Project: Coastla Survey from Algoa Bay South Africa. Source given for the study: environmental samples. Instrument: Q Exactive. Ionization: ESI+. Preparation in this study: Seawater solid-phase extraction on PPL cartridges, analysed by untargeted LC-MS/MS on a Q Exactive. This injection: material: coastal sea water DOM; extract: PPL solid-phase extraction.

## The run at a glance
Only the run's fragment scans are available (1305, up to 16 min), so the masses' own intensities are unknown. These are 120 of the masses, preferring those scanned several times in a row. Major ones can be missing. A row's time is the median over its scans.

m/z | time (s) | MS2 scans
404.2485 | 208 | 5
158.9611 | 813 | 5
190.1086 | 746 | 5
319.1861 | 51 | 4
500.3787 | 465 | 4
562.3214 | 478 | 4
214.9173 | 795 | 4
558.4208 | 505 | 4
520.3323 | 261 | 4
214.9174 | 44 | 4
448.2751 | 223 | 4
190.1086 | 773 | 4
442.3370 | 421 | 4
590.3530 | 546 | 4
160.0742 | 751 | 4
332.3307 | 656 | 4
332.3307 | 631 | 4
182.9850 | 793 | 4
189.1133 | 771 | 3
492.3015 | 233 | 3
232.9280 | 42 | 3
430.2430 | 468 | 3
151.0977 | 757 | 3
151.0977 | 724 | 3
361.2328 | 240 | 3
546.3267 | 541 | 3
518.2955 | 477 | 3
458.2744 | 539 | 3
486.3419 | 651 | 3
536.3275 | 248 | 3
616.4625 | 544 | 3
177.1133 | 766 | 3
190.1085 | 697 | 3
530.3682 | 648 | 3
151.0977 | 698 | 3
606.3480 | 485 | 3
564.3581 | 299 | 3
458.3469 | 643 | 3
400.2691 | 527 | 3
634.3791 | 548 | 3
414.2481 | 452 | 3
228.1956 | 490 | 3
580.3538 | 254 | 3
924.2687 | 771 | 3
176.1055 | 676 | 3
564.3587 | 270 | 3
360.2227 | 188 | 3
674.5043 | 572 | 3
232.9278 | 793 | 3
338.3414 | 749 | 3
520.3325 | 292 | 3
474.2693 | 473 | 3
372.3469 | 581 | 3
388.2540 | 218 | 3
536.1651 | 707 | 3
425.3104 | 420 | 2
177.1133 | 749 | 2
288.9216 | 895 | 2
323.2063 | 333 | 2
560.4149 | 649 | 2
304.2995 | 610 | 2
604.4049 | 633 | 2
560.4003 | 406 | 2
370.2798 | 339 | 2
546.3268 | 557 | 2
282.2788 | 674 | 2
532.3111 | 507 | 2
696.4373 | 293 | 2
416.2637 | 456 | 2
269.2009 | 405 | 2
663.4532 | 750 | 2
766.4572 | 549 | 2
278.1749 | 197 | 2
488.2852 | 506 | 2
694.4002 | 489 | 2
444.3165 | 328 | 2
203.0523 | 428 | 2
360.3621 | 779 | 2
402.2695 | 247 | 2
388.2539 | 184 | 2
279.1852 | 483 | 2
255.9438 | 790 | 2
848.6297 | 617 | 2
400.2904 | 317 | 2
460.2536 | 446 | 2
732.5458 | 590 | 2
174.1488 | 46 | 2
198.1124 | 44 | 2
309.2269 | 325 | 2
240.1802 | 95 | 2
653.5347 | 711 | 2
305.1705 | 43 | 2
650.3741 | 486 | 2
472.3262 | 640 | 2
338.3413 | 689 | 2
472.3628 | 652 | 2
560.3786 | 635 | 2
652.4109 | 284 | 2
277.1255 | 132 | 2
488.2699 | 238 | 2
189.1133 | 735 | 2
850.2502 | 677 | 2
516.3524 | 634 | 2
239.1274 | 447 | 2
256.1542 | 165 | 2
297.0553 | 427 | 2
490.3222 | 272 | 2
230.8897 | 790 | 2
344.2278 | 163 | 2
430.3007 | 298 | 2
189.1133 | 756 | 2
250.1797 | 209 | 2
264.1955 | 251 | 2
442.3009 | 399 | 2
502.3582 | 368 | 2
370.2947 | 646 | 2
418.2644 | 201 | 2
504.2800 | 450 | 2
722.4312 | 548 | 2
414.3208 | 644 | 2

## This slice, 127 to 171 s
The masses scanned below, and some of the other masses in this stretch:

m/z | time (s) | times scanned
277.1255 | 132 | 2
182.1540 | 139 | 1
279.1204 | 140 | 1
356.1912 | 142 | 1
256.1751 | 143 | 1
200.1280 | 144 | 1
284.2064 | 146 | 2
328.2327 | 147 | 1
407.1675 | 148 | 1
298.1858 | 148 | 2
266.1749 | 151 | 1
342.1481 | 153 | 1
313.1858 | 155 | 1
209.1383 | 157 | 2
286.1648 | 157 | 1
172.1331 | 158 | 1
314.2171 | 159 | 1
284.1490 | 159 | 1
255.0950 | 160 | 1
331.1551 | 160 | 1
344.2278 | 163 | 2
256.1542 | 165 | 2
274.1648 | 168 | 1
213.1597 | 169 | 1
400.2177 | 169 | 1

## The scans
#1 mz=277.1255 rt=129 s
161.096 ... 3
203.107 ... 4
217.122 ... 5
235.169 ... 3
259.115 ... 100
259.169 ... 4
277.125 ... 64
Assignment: Best ion formula, uncertain: C16H21O2S+.

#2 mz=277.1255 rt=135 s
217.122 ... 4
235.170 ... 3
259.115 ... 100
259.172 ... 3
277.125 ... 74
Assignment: Best ion formula, uncertain: C16H21O2S+. (p = 0.51).
Peak formulas, by exact mass:
m/z 277.125 C16H21O2S+ precursor
m/z 259.115 C16H19OS+ (loss of H2O)

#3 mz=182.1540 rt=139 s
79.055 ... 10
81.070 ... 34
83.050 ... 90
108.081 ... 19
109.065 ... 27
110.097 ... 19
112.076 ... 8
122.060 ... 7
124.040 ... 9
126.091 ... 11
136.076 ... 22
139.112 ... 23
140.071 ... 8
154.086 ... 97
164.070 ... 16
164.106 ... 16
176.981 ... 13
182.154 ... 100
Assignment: Composition C11H20NO+; not identified further. (p = 0.98).
Peak formulas, by exact mass:
m/z 182.154 C11H20NO+ precursor
m/z 139.112 C9H15O+ (loss of C2H5N)
m/z 126.091 C7H12NO+ (loss of C4H8)
m/z 112.076 C6H10NO+ (loss of C5H10)
m/z 110.097 C7H12N+ (loss of C4H8O)
m/z 109.065 C7H9O+ (loss of C4H11N)
m/z 108.081 C7H10N+ (loss of C4H10O)
m/z 83.050 C5H7O+ (loss of C6H13N)
m/z 81.070 C6H9+
m/z 79.055 C6H7+

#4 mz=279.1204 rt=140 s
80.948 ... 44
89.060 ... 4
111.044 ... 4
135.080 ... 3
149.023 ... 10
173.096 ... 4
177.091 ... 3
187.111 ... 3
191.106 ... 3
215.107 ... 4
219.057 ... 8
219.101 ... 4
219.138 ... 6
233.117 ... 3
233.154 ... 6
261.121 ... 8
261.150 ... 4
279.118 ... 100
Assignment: Small ions: 111.044 C6H7O2+, 89.060 C4H9O2+. No confident formula. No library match.

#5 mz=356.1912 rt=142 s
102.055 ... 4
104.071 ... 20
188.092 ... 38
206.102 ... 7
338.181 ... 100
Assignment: Best ion formula, uncertain: C14H30NO9+. Another ion of the same compound would help confirm this. (p = 0.56).
Peak formulas, by exact mass:
m/z 338.181 C14H28NO8+ (loss of H2O)
m/z 206.102 C8H16NO5+
m/z 188.092 C8H14NO4+
m/z 104.071 C4H10NO2+
m/z 102.055 C4H8NO2+

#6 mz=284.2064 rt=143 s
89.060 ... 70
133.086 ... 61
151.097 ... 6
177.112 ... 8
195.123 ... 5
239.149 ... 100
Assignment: Tentatively 3,6,9,12,15-Pentaoxaheptadecan-1-ol, CCOCCOCCOCCOCCOCCO (C12H26O6, [M+NH4]+). (p = 0.55). Likely class: Organooxygen compounds.
Peak formulas, by exact mass:
m/z 239.149 C10H23O6+ (loss of C2H7N)
m/z 195.123 C8H19O5+ (loss of C4H11NO)
m/z 151.097 C6H15O4+
m/z 89.060 C4H9O2+
Possible structures for C12H26O6 [M+NH4]+ (probability):
3,6,9,12,15-Pentaoxaheptadecan-1-ol, CCOCCOCCOCCOCCOCCO 55%
not listed 45%

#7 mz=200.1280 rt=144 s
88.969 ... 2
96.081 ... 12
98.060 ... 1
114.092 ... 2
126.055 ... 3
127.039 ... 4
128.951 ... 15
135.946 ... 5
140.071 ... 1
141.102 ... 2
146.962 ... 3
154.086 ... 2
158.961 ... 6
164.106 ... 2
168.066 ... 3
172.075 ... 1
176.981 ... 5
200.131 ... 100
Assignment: Precursor loses 2 H2O to 164.106, C2H6O to 154.086. Small ions: 154.086 C8H12NO2+, 141.102 C7H13N2O+, 140.071 C7H10NO2+, 127.039 C6H7O3+, 126.055 C6H8NO2+, 114.092 C6H12NO+, 98.060 C5H8NO+, 96.081 C6H10N+. No confident formula. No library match.

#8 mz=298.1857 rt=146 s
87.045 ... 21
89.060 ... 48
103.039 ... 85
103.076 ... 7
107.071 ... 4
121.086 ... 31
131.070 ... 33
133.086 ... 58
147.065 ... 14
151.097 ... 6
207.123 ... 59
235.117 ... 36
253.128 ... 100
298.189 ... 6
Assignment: C12H28NO7+; most likely C12H24O7 as [M+NH4]+. No structure assigned. (p = 0.97). Likely class: Carboxylic acids and derivatives.
Peak formulas, by exact mass:
m/z 298.189 C12H28NO7+ precursor
m/z 253.128 C10H21O7+ (loss of C2H7N)
m/z 235.117 C10H19O6+
m/z 207.123 C9H19O5+ (loss of C3H9NO2)
m/z 151.097 C6H15O4+
m/z 147.065 C6H11O4+
m/z 131.070 C6H11O3+
m/z 121.086 C5H13O3+
m/z 103.076 C5H11O2+
m/z 103.039 C4H7O3+
m/z 89.060 C4H9O2+
m/z 87.045 C4H7O2+
Possible structures for C12H24O7 [M+NH4]+ (probability):
CCOC(=O)COCCOCCOCCOCCO 48%
not listed 52%

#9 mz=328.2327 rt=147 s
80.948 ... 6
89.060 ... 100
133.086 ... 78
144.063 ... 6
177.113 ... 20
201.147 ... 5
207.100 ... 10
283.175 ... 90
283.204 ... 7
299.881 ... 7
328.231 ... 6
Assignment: Tentatively CCOCCOCCOCCOCCOCCOCCO (C14H30O7, [M+NH4]+). (p = 0.62). Likely class: Organooxygen compounds.
Peak formulas, by exact mass:
m/z 328.231 C14H34NO7+ precursor
m/z 177.113 C8H17O4+
m/z 89.060 C4H9O2+
Possible structures for C14H30O7 [M+NH4]+ (probability):
CCOCCOCCOCCOCCOCCOCCO 62%
not listed 38%

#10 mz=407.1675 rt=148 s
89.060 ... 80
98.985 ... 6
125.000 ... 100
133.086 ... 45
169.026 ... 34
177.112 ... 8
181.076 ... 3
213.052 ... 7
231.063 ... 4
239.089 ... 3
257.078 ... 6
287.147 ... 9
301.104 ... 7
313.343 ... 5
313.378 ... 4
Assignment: C14H32O11P+; most likely C14H31O11P as [M+H]+. No structure assigned. (p = 0.99). Likely class: Organic phosphoric acids and derivatives.
Peak formulas, by exact mass:
m/z 257.078 C8H18O7P+
m/z 213.052 C6H14O6P+
m/z 177.112 C8H17O4+
m/z 169.026 C4H10O5P+
m/z 125.000 C2H6O4P+
m/z 98.985 H4O4P+
m/z 89.060 C4H9O2+
Possible structures for C14H31O11P [M+H]+ (probability):
O=P(O)(O)OCCOCCOCCOCCOCCOCCOCCO (in silico) 20%
not listed 80%

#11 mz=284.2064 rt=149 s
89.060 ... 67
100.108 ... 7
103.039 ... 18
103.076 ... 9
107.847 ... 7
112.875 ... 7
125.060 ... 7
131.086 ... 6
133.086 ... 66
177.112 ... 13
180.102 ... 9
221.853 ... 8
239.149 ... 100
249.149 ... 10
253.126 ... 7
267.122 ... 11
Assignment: C12H30NO6+; most likely C12H26O6 as [M+NH4]+. No structure assigned. (p = 0.90). Likely class: Organooxygen compounds.
Peak formulas, by exact mass:
m/z 239.149 C10H23O6+ (loss of C2H7N)
m/z 131.086 C10H11+
m/z 125.060 C7H9O2+
m/z 103.076 C5H11O2+
m/z 103.039 C4H7O3+
m/z 89.060 C4H9O2+
Possible structures for C12H26O6 [M+NH4]+ (probability):
3,6,9,12,15-Pentaoxaheptadecan-1-ol, CCOCCOCCOCCOCCOCCO 43%
not listed 57%

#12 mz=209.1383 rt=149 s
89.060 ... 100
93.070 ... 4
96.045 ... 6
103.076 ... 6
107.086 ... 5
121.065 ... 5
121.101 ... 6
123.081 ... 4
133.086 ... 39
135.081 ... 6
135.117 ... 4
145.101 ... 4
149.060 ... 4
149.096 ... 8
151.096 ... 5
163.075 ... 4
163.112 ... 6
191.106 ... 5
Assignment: C9H21O5+; most likely C9H20O5 as [M+H]+. No structure assigned. (p = 0.97). Likely class: Organooxygen compounds.
Peak formulas, by exact mass:
m/z 151.096 C6H15O4+ (loss of C3H6O)
m/z 123.081 C8H11O+
m/z 121.065 C8H9O+
m/z 107.086 C8H11+
m/z 103.076 C5H11O2+
m/z 89.060 C4H9O2+

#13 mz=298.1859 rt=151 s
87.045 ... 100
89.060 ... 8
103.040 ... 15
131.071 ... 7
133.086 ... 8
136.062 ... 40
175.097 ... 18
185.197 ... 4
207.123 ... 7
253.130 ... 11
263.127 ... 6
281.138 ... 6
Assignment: C12H28NO7+; most likely C12H24O7 as [M+NH4]+. No structure assigned. (p = 0.91).
Peak formulas, by exact mass:
m/z 253.130 C10H21O7+ (loss of C2H7N)
m/z 207.123 C9H19O5+ (loss of C3H9NO2)
m/z 131.071 C6H11O3+
m/z 103.040 C4H7O3+
m/z 89.060 C4H9O2+
m/z 87.045 C4H7O2+
Possible structures for C12H24O7 [M+NH4]+ (probability):
O=CCOCCOCCOCCOCCOCCO 7%
1,4,7,10,13,16-hexaoxacyclooctadecan-2-ol, OC1COCCOCCOCCOCCOCCO1 5%
not listed 88%

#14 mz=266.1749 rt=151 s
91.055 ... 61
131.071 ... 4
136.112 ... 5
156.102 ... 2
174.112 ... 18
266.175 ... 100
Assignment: Composition C15H24NO3+; not identified further. (p = 1.00).
Peak formulas, by exact mass:
m/z 266.175 C15H24NO3+ precursor
m/z 174.112 C8H16NO3+ (loss of C7H8)
m/z 136.112 C9H14N+
m/z 131.071 C6H11O3+
m/z 91.055 C7H7+

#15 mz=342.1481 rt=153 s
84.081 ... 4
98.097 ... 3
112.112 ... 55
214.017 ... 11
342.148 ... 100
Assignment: Best structure, with high confidence: Sulpiride, CCN1CCCC1CNC(=O)c1cc(S(N)(=O)=O)ccc1OC (C15H23N3O4S, [M+H]+). (p = 0.97). Likely class: Benzene and substituted derivatives.
Peak formulas, by exact mass:
m/z 342.148 C15H24N3O4S+ precursor
m/z 214.017 C8H8NO4S+
m/z 112.112 C7H14N+
m/z 98.097 C6H12N+
m/z 84.081 C5H10N+
Possible structures for C15H23N3O4S [M+H]+ (probability):
Sulpiride, CCN1CCCC1CNC(=O)c1cc(S(N)(=O)=O)ccc1OC 97%
not listed 3%

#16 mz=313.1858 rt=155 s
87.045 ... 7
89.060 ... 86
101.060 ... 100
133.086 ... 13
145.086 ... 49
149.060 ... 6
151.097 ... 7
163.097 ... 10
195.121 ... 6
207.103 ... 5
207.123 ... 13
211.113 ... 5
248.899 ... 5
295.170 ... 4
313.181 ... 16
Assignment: C13H29O8+; most likely C13H28O8 as [M+H]+. No structure assigned. (p = 0.96). Likely class: Glycerolipids.
Peak formulas, by exact mass:
m/z 207.123 C9H19O5+
m/z 163.097 C7H15O4+
m/z 151.097 C6H15O4+
m/z 149.060 C9H9O2+
m/z 145.086 C7H13O3+
m/z 101.060 C5H9O2+
m/z 89.060 C4H9O2+
m/z 87.045 C4H7O2+

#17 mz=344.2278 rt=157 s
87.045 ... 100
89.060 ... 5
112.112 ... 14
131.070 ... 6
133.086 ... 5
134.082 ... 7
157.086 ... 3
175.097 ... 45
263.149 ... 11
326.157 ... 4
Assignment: Tentatively heptaethylene glycol, OCCOCCOCCOCCOCCOCCOCCO or a related isomer (C14H30O8, [M+NH4]+). (p = 0.66).
Peak formulas, by exact mass:
m/z 263.149 C12H23O6+
m/z 175.097 C8H15O4+
m/z 131.070 C6H11O3+
m/z 89.060 C4H9O2+
m/z 87.045 C4H7O2+
Possible structures for C14H30O8 [M+NH4]+ (probability):
heptaethylene glycol, OCCOCCOCCOCCOCCOCCOCCO 33%
not listed 67%

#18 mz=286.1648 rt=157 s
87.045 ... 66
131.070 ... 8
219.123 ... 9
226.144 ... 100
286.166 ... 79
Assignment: Best ion formula, uncertain: C14H24NO5+. (p = 0.86).
Peak formulas, by exact mass:
m/z 286.166 C14H24NO5+ precursor
m/z 226.144 C12H20NO3+ (loss of C2H4O2)
m/z 219.123 C10H19O5+ (loss of C4H5N)
m/z 131.070 C6H11O3+
m/z 87.045 C4H7O2+

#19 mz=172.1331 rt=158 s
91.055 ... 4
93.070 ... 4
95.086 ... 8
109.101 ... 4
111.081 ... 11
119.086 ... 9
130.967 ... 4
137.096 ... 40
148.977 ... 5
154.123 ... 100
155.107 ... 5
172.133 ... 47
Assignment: Putatively gabapentin (C9H17NO2, [M+H]+): NCC1(CC(=O)O)CCCCC1 A positional isomer or stereoisomer could give the same spectrum. (Organic acids and derivatives / Carboxylic acids and derivatives).
Peak formulas, by exact mass:
m/z 172.133 C9H18NO2+ precursor
m/z 155.107 C9H15O2+ (loss of NH3)
m/z 154.123 C9H16NO+ (loss of H2O)
m/z 137.096 C9H13O+ (loss of H2O + NH3)
m/z 119.086 C9H11+ (loss of 2 H2O + NH3)
m/z 109.101 C8H13+ (loss of CH5NO2)
m/z 95.086 C7H11+ (loss of C2H7NO2)
m/z 93.070 C7H9+
m/z 91.055 C7H7+

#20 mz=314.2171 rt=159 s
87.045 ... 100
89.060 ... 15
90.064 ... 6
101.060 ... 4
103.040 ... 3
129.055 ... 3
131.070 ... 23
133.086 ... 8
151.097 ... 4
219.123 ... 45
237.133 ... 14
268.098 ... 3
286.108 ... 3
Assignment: Best ion formula, uncertain: C13H32NO7+. This spectrum alone may not be enough to confirm it. (p = 0.68).
Peak formulas, by exact mass:
m/z 237.133 C10H21O6+
m/z 219.123 C10H19O5+
m/z 131.070 C6H11O3+
m/z 89.060 C4H9O2+
m/z 87.045 C4H7O2+
Possible structures for C13H28O7 [M+NH4]+ (probability):
hexaethylene glycol monomethyl ether, COCCOCCOCCOCCOCCOCCO 21%
OCCCOCCOCCOCCOCCOCCO 4%
not listed 75%

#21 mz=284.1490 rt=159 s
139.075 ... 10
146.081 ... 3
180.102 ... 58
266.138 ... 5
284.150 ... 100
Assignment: Composition C14H22NO5+; not identified further. (p = 0.98).
Peak formulas, by exact mass:
m/z 284.150 C14H22NO5+ precursor
m/z 180.102 C10H14NO2+
m/z 146.081 C6H12NO3+
m/z 139.075 C8H11O2+

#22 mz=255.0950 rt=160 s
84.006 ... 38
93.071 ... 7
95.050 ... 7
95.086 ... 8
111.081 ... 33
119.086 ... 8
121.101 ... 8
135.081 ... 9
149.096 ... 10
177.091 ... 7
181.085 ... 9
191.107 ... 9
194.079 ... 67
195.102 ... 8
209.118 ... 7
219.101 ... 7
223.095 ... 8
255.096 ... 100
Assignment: Best ion formula, uncertain: C9H16N2NaO5+. (p = 0.60).
Peak formulas, by exact mass:
m/z 255.096 C9H16N2NaO5+ precursor
m/z 194.079 C8H13NNaO3+ (loss of CH3NO2)
m/z 135.081 C9H11O+
m/z 121.101 C9H13+
m/z 119.086 C9H11+
m/z 111.081 C7H11O+
m/z 95.086 C7H11+
m/z 95.050 C6H7O+
m/z 93.071 C7H9+
m/z 84.006 CH3NNaO2+
Possible structures for C9H16N2O5 [M+Na]+ (probability):
CC(=O)CC(C)(COC(N)=O)COC(N)=O (in silico) 11%
N2-Succinyl-ornithine, NCCCC(NC(=O)CCC(=O)O)C(=O)O 4%
not listed 85%

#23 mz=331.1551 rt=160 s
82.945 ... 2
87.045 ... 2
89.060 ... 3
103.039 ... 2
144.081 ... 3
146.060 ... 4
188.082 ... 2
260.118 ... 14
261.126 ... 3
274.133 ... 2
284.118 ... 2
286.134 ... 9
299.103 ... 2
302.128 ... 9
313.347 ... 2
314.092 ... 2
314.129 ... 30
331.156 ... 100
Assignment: Best ion formula, uncertain: C20H19N4O+. (p = 0.66).
Peak formulas, by exact mass:
m/z 331.156 C20H19N4O+ precursor
m/z 314.129 C20H16N3O+ (loss of NH3)
m/z 286.134 C19H16N3+ (loss of CH3NO)
m/z 260.118 C17H14N3+ (loss of C3H5NO)
m/z 188.082 C10H10N3O+
m/z 146.060 C9H8NO+
m/z 144.081 C10H10N+

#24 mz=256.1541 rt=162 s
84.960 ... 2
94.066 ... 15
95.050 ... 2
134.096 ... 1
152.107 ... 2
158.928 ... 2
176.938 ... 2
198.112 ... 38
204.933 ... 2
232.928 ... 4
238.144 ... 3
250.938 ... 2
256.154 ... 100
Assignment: Composition C13H22NO4+; not identified further. (p = 0.99).
Peak formulas, by exact mass:
m/z 256.154 C13H22NO4+ precursor
m/z 238.144 C13H20NO3+ (loss of H2O)
m/z 198.112 C10H16NO3+ (loss of C3H6O)
m/z 152.107 C9H14NO+
m/z 94.066 C6H8N+

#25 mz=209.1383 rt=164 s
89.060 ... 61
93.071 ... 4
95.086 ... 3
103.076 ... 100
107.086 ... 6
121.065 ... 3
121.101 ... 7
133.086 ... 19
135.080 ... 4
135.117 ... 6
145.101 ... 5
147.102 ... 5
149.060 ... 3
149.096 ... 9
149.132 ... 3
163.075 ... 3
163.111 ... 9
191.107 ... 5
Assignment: Likely COCCOCCOCCOCCO (C9H20O5, [M+H]+). (p = 0.79). Likely class: Organooxygen compounds.
Peak formulas, by exact mass:
m/z 147.102 C7H15O3+ (loss of C2H6O2)
m/z 107.086 C8H11+
m/z 103.076 C5H11O2+
m/z 93.071 C7H9+
m/z 89.060 C4H9O2+
Possible structures for C9H20O5 [M+H]+ (probability):
COCCOCCOCCOCCO 79%
not listed 21%

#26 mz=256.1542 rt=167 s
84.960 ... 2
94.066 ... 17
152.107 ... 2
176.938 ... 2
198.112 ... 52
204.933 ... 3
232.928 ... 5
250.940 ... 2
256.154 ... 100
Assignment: Composition C13H22NO4+; not identified further. (p = 0.99).
Peak formulas, by exact mass:
m/z 256.154 C13H22NO4+ precursor
m/z 198.112 C10H16NO3+ (loss of C3H6O)
m/z 94.066 C6H8N+

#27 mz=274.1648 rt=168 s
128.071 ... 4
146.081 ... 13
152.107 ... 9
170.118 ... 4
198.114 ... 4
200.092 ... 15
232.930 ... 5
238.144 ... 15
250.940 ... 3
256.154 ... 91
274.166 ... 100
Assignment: C13H24NO5+; most likely C13H23NO5 as [M+H]+. No structure assigned. (p = 0.86).
Peak formulas, by exact mass:
m/z 274.166 C13H24NO5+ precursor
m/z 256.154 C13H22NO4+ (loss of H2O)
m/z 238.144 C13H20NO3+ (loss of 2 H2O)
m/z 200.092 C9H14NO4+ (loss of C4H10O)
m/z 198.114 C10H16NO3+ (loss of C3H8O2)
m/z 170.118 C9H16NO2+
m/z 152.107 C9H14NO+
m/z 146.081 C6H12NO3+
m/z 128.071 C6H10NO2+

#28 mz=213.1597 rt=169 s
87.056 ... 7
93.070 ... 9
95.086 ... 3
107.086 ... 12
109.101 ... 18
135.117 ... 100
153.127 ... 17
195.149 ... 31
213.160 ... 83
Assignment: Composition C11H21N2O2+; not identified further. (p = 0.99).
Peak formulas, by exact mass:
m/z 213.160 C11H21N2O2+ precursor
m/z 195.149 C11H19N2O+ (loss of H2O)
m/z 153.127 C10H17O+ (loss of CH4N2O)
m/z 135.117 C10H15+ (loss of CH6N2O2)
m/z 109.101 C8H13+
m/z 107.086 C8H11+
m/z 93.070 C7H9+
m/z 87.056 C3H7N2O+

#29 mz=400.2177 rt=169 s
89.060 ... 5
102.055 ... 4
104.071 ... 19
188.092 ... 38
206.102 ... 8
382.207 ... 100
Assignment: Formula C16H33NO10 ([M+H]+), rings plus double bonds: 1. No structure assigned.
Peak formulas, by exact mass:
m/z 382.207 C16H32NO9+ (loss of H2O)
m/z 206.102 C8H16NO5+
m/z 188.092 C8H14NO4+
m/z 104.071 C4H10NO2+
m/z 89.060 C4H9O2+

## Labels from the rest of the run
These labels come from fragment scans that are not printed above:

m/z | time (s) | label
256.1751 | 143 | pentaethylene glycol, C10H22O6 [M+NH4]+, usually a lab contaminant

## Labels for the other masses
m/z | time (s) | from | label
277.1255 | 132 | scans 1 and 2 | tentatively C16H21O2S+
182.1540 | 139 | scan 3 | C11H20NO+
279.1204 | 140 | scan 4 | unknown
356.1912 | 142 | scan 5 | tentatively C14H30NO9+, in a PEG-type series, so probably a contaminant
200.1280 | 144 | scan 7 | unknown
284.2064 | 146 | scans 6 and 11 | tentatively 3,6,9,12,15-Pentaoxaheptadecan-1-ol, C12H26O6 [M+NH4]+, usually a lab contaminant
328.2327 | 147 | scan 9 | tentatively CCOCCOCCOCCOCCOCCOCCO, C14H30O7 [M+NH4]+, usually a lab contaminant
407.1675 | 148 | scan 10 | probably C14H31O11P [M+H]+
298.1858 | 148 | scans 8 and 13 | probably C12H24O7 [M+NH4]+, in a PEG-type series, so probably a contaminant
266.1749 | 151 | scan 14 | C15H24NO3+
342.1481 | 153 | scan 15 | Sulpiride, C15H23N3O4S [M+H]+
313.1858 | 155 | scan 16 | probably C13H28O8 [M+H]+
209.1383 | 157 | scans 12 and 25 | likely COCCOCCOCCOCCO, C9H20O5 [M+H]+, usually a lab contaminant
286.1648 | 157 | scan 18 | tentatively C14H24NO5+
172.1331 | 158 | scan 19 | putatively gabapentin, C9H17NO2 [M+H]+
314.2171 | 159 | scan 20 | tentatively C13H32NO7+
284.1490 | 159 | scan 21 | C14H22NO5+
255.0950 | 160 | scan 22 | tentatively C9H16N2NaO5+
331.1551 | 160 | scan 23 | tentatively C20H19N4O+
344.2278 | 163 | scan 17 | tentatively heptaethylene glycol or an isomer, C14H30O8 [M+NH4]+, usually a lab contaminant
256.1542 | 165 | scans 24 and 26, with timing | probably [M+H-H2O]+ of the molecule that gives 274.1648 (C13H23NO5)
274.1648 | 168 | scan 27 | probably C13H23NO5 [M+H]+
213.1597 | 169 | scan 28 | C11H21N2O2+
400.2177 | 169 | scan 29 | probably C16H33NO10 [M+H]+, in a PEG-type series, so probably a contaminant

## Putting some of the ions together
- At 168 s, 2 masses probably come from one molecule, C13H23NO5: 274.1648 [M+H]+ and 256.1542 [M+H-H2O]+.